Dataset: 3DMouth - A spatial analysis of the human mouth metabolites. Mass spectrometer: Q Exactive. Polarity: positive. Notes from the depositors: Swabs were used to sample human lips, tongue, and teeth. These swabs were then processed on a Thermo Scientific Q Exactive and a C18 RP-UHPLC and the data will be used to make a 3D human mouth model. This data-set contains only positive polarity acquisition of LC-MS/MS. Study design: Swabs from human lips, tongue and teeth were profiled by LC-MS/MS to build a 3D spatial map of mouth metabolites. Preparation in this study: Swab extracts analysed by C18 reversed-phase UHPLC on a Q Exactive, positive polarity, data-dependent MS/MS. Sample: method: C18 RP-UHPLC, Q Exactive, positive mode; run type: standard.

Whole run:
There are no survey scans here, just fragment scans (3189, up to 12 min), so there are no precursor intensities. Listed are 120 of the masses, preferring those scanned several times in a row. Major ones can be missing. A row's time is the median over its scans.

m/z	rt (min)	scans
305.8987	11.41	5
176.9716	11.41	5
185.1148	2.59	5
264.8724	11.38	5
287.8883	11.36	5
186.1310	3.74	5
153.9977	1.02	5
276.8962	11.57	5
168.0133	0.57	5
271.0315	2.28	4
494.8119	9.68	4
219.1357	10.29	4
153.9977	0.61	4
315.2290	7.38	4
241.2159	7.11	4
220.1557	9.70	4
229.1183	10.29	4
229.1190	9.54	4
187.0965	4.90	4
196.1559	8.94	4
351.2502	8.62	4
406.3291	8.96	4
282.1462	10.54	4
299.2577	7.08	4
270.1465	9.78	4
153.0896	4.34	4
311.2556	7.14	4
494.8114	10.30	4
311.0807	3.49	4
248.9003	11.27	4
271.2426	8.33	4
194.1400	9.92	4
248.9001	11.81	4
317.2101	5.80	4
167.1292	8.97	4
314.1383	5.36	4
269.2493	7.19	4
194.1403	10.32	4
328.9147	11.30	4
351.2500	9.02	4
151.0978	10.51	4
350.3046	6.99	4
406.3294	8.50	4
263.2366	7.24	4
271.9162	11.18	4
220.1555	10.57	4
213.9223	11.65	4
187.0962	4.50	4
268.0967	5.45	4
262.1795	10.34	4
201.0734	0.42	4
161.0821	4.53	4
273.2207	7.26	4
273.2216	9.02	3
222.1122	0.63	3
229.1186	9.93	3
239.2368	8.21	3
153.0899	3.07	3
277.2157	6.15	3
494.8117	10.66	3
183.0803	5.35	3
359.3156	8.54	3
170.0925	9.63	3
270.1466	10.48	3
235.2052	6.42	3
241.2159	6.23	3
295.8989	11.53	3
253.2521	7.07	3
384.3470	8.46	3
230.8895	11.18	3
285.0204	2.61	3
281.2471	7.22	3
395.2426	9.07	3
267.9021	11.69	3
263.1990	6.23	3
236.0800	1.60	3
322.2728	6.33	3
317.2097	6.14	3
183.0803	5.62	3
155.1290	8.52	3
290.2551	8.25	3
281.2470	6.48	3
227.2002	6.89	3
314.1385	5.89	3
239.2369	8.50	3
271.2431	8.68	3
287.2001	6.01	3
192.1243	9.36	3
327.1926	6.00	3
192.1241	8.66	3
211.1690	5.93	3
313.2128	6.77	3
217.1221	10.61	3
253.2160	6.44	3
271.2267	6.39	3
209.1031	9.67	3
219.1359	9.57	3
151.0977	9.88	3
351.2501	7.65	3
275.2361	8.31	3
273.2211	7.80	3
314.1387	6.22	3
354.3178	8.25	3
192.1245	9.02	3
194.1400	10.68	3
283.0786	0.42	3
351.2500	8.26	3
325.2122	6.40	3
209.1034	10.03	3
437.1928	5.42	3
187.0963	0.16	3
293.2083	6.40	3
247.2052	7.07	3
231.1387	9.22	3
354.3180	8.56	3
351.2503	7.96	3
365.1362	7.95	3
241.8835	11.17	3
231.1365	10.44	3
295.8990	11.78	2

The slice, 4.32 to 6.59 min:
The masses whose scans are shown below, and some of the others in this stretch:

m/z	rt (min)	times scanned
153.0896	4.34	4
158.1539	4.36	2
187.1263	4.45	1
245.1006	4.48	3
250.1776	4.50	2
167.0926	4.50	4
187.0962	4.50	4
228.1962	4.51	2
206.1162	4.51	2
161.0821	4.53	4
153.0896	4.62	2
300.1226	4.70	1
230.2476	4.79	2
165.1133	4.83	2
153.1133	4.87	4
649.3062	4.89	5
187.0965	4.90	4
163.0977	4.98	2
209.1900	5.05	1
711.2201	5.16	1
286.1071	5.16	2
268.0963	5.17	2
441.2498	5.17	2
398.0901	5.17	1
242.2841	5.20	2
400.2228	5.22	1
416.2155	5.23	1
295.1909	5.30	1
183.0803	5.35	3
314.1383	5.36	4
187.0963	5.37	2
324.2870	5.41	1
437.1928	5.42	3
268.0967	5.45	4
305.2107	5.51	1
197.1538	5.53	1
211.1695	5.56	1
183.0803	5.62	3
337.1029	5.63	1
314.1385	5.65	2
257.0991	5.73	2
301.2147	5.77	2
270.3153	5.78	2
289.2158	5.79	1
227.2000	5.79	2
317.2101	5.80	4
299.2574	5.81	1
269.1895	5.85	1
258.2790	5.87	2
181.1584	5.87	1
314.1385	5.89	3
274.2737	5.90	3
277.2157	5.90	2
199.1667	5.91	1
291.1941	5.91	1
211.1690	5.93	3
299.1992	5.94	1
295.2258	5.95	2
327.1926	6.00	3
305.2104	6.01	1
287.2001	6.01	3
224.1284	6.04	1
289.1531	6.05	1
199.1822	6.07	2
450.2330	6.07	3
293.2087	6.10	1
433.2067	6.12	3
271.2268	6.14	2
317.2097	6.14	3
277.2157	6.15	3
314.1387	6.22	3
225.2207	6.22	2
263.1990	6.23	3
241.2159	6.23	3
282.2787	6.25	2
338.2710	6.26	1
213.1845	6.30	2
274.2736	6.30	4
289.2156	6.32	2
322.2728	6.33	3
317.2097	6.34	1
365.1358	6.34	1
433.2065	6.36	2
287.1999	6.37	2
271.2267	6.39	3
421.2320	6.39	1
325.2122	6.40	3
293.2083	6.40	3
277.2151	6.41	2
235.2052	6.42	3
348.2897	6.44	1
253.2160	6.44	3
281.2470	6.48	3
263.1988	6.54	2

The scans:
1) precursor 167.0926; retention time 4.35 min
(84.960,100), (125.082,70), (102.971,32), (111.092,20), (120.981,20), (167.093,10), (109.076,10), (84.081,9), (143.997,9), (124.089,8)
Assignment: C7H11N4O+; most likely C7H10N4O as [M+H]+. No structure assigned. Some main peaks are unassigned, so the spectrum may be mixed.

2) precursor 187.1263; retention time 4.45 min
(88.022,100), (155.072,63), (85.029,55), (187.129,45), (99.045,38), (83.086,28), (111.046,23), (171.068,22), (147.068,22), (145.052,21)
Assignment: Best ion formula, uncertain: C9H19N2S+. This spectrum alone may not be enough to confirm it.

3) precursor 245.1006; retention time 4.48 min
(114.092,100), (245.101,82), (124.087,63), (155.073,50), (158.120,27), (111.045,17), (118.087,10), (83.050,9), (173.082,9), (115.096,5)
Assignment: Low-mass fragments fit 83.050 C5H7O+. Formula: undetermined. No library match.

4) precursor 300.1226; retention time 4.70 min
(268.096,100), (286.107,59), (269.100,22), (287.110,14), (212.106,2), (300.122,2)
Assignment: C17H18NO4+; most likely C17H17NO4 as [M+H]+. No structure assigned. Likely class: Coumarins and derivatives.
Peaks: m/z 268.096 C16H14NO3+; m/z 286.107 C16H16NO4+; m/z 300.122 C17H18NO4+ precursor
Ranked candidates for C17H17NO4 [M+H]+: COC(=O)c1cc2cc3c4c(c2oc1=O)CCCN4CCC3 (in silico), p=0.20; something else, p=0.80

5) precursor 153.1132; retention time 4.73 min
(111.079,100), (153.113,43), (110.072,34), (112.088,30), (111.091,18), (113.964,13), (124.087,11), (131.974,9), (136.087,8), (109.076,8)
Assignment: The ion is C7H13N4+.
Peaks: m/z 109.076 C6H9N2+; m/z 110.072 C5H8N3+; m/z 111.091 C6H11N2+; m/z 112.088 C5H10N3+; m/z 124.087 C6H10N3+; m/z 136.087 C7H10N3+; m/z 153.113 C7H13N4+ precursor

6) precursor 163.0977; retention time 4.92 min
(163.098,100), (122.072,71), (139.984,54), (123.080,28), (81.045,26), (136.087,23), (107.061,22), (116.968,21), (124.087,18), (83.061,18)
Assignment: The ion is C8H11N4+.
Peaks: m/z 81.045 C4H5N2+; m/z 83.061 C4H7N2+; m/z 107.061 C6H7N2+; m/z 122.072 C6H8N3+; m/z 123.080 C6H9N3+•; m/z 124.087 C6H10N3+; m/z 136.087 C7H10N3+; m/z 163.098 C8H11N4+ precursor

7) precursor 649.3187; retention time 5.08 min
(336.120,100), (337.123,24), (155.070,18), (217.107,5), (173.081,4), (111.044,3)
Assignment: Formula candidates: C29H49N2O14+ 0.09. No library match.

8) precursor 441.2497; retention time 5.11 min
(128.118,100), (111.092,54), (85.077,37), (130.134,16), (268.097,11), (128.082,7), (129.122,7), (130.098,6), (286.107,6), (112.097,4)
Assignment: Low-mass fragments fit 130.134 C6H16N3+, 128.118 C6H14N3+, 128.082 C5H10N3O+, 111.092 C6H11N2+, 85.077 C4H9N2+. Formula candidates: C24H33N4O4+ 0.23. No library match.

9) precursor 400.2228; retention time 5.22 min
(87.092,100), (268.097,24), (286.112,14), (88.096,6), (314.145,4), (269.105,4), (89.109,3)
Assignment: Low-mass fragments fit 87.092 C4H11N2+. Formula candidates: C22H30N3O4+ 0.40. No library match.

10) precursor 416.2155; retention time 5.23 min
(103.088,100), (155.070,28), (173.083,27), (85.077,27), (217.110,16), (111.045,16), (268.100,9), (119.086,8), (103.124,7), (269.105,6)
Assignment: Low-mass fragments fit 119.086 C9H11+, 111.045 C6H7O2+, 103.124 C5H15N2+, 85.077 C4H9N2+. Formula: undetermined. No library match.

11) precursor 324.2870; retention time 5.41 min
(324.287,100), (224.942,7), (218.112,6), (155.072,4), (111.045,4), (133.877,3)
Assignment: The ion is C18H39NNaO2+. This ion alone may not settle the call.

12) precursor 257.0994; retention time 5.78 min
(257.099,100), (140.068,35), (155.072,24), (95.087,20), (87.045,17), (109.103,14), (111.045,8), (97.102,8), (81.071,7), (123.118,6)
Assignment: C10H18NaO6+; most likely C10H18O6 as [M+Na]+. No structure assigned. This ion alone may not settle the call.
Peaks: m/z 81.071 C6H9+; m/z 87.045 C4H7O2+; m/z 95.087 C7H11+; m/z 97.102 C7H13+; m/z 109.103 C8H13+; m/z 111.045 C6H7O2+; m/z 257.099 C10H18NaO6+ precursor

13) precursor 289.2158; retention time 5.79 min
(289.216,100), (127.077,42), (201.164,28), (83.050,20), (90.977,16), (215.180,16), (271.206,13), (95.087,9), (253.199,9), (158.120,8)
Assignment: The ion is C19H29O2+.
Peaks: m/z 83.050 C5H7O+; m/z 95.087 C7H11+; m/z 201.164 C15H21+; m/z 215.180 C16H23+; m/z 271.206 C19H27O+; m/z 289.216 C19H29O2+ precursor

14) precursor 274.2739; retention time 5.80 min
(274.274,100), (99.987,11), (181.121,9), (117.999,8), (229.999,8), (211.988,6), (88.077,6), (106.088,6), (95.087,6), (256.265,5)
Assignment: The ion is C16H36NO2+.

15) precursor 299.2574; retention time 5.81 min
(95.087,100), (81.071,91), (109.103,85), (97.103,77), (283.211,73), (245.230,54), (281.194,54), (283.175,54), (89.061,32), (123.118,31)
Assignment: The ion is C18H35O3+. This scan alone may not settle the call.

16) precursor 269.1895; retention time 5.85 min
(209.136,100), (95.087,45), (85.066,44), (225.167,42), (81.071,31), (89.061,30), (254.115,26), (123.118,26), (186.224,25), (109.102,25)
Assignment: Low-mass fragments fit 123.118 C9H15+, 109.102 C8H13+, 85.066 C5H9O+. Formula: undetermined. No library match.

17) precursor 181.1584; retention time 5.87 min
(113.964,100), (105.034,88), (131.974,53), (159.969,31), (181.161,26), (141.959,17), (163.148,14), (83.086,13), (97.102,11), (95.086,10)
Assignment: The ion is C12H21O+. Some main peaks are unassigned, so the spectrum may be mixed.

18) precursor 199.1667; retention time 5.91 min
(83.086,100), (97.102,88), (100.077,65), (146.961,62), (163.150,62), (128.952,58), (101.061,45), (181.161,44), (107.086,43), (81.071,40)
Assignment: Formula: undetermined. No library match.

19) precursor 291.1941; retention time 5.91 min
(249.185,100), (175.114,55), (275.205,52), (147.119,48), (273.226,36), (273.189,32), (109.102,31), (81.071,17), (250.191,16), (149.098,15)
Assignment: Losses from the precursor: C2H2O to 249.185. Low-mass fragments fit 109.102 C8H13+, 81.071 C6H9+. Formula: undetermined. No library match.

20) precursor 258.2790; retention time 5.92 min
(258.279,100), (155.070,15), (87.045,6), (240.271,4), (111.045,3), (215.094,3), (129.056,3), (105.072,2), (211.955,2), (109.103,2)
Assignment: Best ion formula, uncertain: C16H36NO+.

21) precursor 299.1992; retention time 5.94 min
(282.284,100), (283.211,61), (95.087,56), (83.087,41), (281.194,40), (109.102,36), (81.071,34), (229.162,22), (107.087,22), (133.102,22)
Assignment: Low-mass fragments fit 133.102 C10H13+, 109.102 C8H13+, 107.087 C8H11+, 95.087 C7H11+, 83.087 C6H11+, 81.071 C6H9+. Formula: undetermined. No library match.

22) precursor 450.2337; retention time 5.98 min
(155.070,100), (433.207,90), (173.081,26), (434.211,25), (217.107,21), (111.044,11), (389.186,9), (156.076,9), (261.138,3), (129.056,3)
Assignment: [M+NH4]+ of C20H32O10, probably 1,4,7,14,17,20-hexaoxacyclohexacosane-8,13,21,26-tetrone, O=C1CCCCC(=O)OCCOCCOC(=O)CCCCC(=O)OCCOCCO1. Likely class: Carboxylic acids and derivatives.
Peaks: m/z 111.044 C6H7O2+; m/z 155.070 C8H11O3+; m/z 173.081 C8H13O4+; m/z 217.107 C10H17O5+; m/z 433.207 C20H33O10+
Ranked candidates for C20H32O10 [M+NH4]+: 1,4,7,14,17,20-hexaoxacyclohexacosane-8,13,21,26-tetrone, O=C1CCCCC(=O)OCCOCCOC(=O)CCCCC(=O)OCCOCCO1, p=0.74; something else, p=0.26

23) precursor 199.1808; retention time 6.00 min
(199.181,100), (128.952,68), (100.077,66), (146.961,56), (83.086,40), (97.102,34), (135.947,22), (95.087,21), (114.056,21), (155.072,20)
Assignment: Best ion formula, uncertain: C11H23N2O+. This spectrum alone may not be enough to confirm it.

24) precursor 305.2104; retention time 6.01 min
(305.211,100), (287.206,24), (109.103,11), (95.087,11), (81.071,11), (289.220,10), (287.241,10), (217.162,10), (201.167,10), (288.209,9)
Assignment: The ion is C19H29O3+. This scan alone may not settle the call.

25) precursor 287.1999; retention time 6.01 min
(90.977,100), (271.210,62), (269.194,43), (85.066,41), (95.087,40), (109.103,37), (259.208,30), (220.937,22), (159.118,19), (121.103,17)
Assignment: Low-mass fragments fit 121.103 C9H13+, 109.103 C8H13+, 85.066 C5H9O+. Formula: undetermined. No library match.

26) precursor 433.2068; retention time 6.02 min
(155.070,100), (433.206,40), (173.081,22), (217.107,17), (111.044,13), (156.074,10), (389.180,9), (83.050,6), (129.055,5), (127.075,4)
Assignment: [M+H]+ of C20H32O10; best candidate, uncertain: 1,4,7,14,17,20-hexaoxacyclohexacosane-8,13,21,26-tetrone, O=C1CCCCC(=O)OCCOCCOC(=O)CCCCC(=O)OCCOCCO1. Likely class: Carboxylic acids and derivatives.
Peaks: m/z 83.050 C5H7O+; m/z 111.044 C6H7O2+; m/z 127.075 C7H11O2+; m/z 129.055 C6H9O3+; m/z 155.070 C8H11O3+; m/z 173.081 C8H13O4+; m/z 217.107 C10H17O5+; m/z 389.180 C18H29O9+; m/z 433.206 C20H33O10+ precursor
Ranked candidates for C20H32O10 [M+H]+: 1,4,7,14,17,20-hexaoxacyclohexacosane-8,13,21,26-tetrone, O=C1CCCCC(=O)OCCOCCOC(=O)CCCCC(=O)OCCOCCO1, p=0.67; something else, p=0.33

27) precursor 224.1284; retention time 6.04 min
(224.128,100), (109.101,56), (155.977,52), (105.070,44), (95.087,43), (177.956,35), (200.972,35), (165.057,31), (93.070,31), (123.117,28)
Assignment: Best ion formula, uncertain: C12H18NO3+. This scan alone may not settle the call.

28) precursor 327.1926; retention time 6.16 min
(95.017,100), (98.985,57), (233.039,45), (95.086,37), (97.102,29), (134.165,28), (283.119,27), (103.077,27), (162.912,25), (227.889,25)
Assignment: Low-mass fragments fit 97.102 C7H13+, 95.086 C7H11+. Formula: undetermined. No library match.

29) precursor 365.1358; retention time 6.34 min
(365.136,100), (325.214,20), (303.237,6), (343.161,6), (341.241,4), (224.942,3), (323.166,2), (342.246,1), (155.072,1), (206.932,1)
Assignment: The ion is C20H22NaO5+. This ion alone may not settle the call.

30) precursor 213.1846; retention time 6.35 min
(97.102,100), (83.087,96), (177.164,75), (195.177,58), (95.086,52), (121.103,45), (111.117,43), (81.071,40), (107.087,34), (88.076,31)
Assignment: The ion is C13H25O2+. This scan alone may not settle the call.

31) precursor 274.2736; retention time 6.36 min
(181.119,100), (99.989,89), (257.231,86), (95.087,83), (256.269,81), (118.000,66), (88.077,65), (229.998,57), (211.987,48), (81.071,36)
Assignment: Formula: undetermined. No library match.

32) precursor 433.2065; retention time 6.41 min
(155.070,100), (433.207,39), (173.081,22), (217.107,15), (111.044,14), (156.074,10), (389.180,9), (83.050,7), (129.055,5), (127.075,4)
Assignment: [M+H]+ of C20H32O10; best candidate, uncertain: 1,4,7,14,17,20-hexaoxacyclohexacosane-8,13,21,26-tetrone, O=C1CCCCC(=O)OCCOCCOC(=O)CCCCC(=O)OCCOCCO1.
Peaks: m/z 83.050 C5H7O+; m/z 111.044 C6H7O2+; m/z 127.075 C7H11O2+; m/z 129.055 C6H9O3+; m/z 155.070 C8H11O3+; m/z 173.081 C8H13O4+; m/z 217.107 C10H17O5+; m/z 389.180 C18H29O9+; m/z 433.207 C20H33O10+ precursor
Ranked candidates for C20H32O10 [M+H]+: 1,4,7,14,17,20-hexaoxacyclohexacosane-8,13,21,26-tetrone, O=C1CCCCC(=O)OCCOCCOC(=O)CCCCC(=O)OCCOCCO1, p=0.67; something else, p=0.33

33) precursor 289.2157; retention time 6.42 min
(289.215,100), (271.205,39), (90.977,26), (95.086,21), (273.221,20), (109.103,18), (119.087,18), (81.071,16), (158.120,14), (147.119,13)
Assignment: Best ion formula, uncertain: C19H29O2+.

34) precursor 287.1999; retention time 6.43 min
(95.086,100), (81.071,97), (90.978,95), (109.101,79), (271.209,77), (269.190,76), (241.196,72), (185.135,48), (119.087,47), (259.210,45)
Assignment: Losses from the precursor: H2O to 269.190, CH2O2 to 241.196. Low-mass fragments fit 109.101 C8H13+, 95.086 C7H11+, 81.071 C6H9+. Formula: undetermined. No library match.

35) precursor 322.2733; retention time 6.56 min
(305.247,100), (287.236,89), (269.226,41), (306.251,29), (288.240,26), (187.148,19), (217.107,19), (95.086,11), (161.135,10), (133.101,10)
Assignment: C20H36NO2+; most likely C20H32O2 as [M+NH4]+. No structure assigned.
Peaks: m/z 95.086 C7H11+; m/z 133.101 C10H13+; m/z 269.226 C20H29+; m/z 287.236 C20H31O+; m/z 305.247 C20H33O2+

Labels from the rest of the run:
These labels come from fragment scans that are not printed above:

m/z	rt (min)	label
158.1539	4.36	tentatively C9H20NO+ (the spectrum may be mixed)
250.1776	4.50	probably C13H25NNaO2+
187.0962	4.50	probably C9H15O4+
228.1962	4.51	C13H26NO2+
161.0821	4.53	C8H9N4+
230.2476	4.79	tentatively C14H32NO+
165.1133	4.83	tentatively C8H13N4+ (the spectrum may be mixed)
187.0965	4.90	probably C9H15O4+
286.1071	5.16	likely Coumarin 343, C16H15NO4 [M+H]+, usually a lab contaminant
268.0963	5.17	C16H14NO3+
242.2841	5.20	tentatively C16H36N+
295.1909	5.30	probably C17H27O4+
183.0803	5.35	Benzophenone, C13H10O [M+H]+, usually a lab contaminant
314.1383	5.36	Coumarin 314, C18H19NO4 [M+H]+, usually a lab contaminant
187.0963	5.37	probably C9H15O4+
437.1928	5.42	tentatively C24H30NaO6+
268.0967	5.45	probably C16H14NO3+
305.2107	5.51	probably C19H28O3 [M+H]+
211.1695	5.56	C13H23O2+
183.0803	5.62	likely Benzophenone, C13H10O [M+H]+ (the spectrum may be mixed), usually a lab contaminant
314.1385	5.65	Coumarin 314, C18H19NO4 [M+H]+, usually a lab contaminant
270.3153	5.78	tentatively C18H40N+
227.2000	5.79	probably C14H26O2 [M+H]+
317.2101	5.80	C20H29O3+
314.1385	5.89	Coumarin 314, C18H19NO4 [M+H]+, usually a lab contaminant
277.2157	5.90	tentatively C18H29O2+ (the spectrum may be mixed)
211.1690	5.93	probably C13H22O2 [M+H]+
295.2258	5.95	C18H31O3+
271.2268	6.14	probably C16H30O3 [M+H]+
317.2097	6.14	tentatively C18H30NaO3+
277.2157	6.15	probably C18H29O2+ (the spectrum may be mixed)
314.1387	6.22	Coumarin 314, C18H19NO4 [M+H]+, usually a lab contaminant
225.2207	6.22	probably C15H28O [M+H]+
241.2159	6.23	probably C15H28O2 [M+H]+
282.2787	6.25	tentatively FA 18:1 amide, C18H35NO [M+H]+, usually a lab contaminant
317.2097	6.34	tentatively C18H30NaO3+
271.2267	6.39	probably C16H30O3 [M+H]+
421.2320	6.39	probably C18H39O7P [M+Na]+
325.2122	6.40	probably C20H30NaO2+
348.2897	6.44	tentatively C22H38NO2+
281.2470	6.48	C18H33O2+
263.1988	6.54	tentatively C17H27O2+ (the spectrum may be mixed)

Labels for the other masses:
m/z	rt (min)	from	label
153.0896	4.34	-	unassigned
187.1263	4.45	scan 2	tentatively C9H19N2S+
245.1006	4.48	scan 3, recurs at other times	unassigned (perhaps background, or a peak's tail)
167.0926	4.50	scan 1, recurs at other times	probably C7H10N4O [M+H]+ (the spectrum may be mixed) (perhaps background, or a peak's tail)
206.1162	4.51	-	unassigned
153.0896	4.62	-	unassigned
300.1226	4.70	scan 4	probably C17H17NO4 [M+H]+
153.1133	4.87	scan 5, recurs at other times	C7H13N4+ (perhaps background, or a peak's tail)
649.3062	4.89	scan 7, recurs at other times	unassigned (perhaps background, or a peak's tail)
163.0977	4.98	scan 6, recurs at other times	C8H11N4+ (perhaps background, or a peak's tail)
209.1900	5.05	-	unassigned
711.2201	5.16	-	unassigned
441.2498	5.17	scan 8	unassigned
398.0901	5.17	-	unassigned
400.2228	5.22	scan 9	unassigned
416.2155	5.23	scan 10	unassigned
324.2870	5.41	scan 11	probably C18H39NNaO2+
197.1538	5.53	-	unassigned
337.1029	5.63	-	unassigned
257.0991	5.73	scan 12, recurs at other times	probably C10H18O6 [M+Na]+ (perhaps background, or a peak's tail)
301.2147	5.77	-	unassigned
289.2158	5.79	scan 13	C19H29O2+
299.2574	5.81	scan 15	probably C18H35O3+
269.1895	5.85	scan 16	unassigned
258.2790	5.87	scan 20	tentatively C16H36NO+
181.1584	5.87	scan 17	probably C12H21O+ (the spectrum may be mixed)
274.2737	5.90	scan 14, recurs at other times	probably C16H36NO2+ (perhaps background, or a peak's tail)
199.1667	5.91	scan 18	unassigned
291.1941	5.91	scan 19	unassigned
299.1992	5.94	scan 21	unassigned
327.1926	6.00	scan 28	unassigned
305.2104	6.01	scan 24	probably C19H29O3+
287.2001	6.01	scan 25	unassigned
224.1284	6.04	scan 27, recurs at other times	tentatively C12H18NO3+ (perhaps background, or a peak's tail)
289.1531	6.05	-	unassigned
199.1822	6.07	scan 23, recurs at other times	tentatively C11H23N2O+ (perhaps background, or a peak's tail)
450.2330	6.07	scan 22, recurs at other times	likely 1,4,7,14,17,20-hexaoxacyclohexacosane-8,13,21,26-tetrone, C20H32O10 [M+NH4]+, usually a lab contaminant (perhaps background, or a peak's tail)
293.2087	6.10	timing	probably [M+Na]+ of the molecule that gives 271.2268 (C16H30O3)
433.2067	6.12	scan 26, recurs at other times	tentatively 1,4,7,14,17,20-hexaoxacyclohexacosane-8,13,21,26-tetrone, C20H32O10 [M+H]+, usually a lab contaminant (perhaps background, or a peak's tail)
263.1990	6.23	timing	probably [M+Na]+ of the molecule that gives 241.2159 (C15H28O2)
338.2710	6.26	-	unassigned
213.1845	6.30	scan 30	probably C13H25O2+
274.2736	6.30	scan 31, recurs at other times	unassigned (perhaps background, or a peak's tail)
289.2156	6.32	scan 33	tentatively C19H29O2+
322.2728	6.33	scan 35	probably C20H32O2 [M+NH4]+
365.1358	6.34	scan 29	probably C20H22NaO5+
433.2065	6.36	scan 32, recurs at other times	tentatively 1,4,7,14,17,20-hexaoxacyclohexacosane-8,13,21,26-tetrone, C20H32O10 [M+H]+, usually a lab contaminant (perhaps background, or a peak's tail)
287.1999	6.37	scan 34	unassigned
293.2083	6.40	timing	probably [M+Na]+ of the molecule that gives 271.2267 (C16H30O3)
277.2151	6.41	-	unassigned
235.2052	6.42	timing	probably [M+H-2H2O]+ of the molecule that gives 271.2267 (C16H30O3)
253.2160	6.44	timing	probably [M+H-H2O]+ of the molecule that gives 271.2267 (C16H30O3)

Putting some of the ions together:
- At 6.14 min, 2 masses probably come from one molecule, C16H30O3: 271.2268 [M+H]+ and 293.2087 [M+Na]+.
- At 6.23 min, 2 masses probably come from one molecule, C15H28O2: 241.2159 [M+H]+ and 263.1990 [M+Na]+.
- At 6.39 min, 4 masses probably come from one molecule, C16H30O3: 271.2267 [M+H]+, 293.2083 [M+Na]+, 253.2160 [M+H-H2O]+ and 235.2052 [M+H-2H2O]+.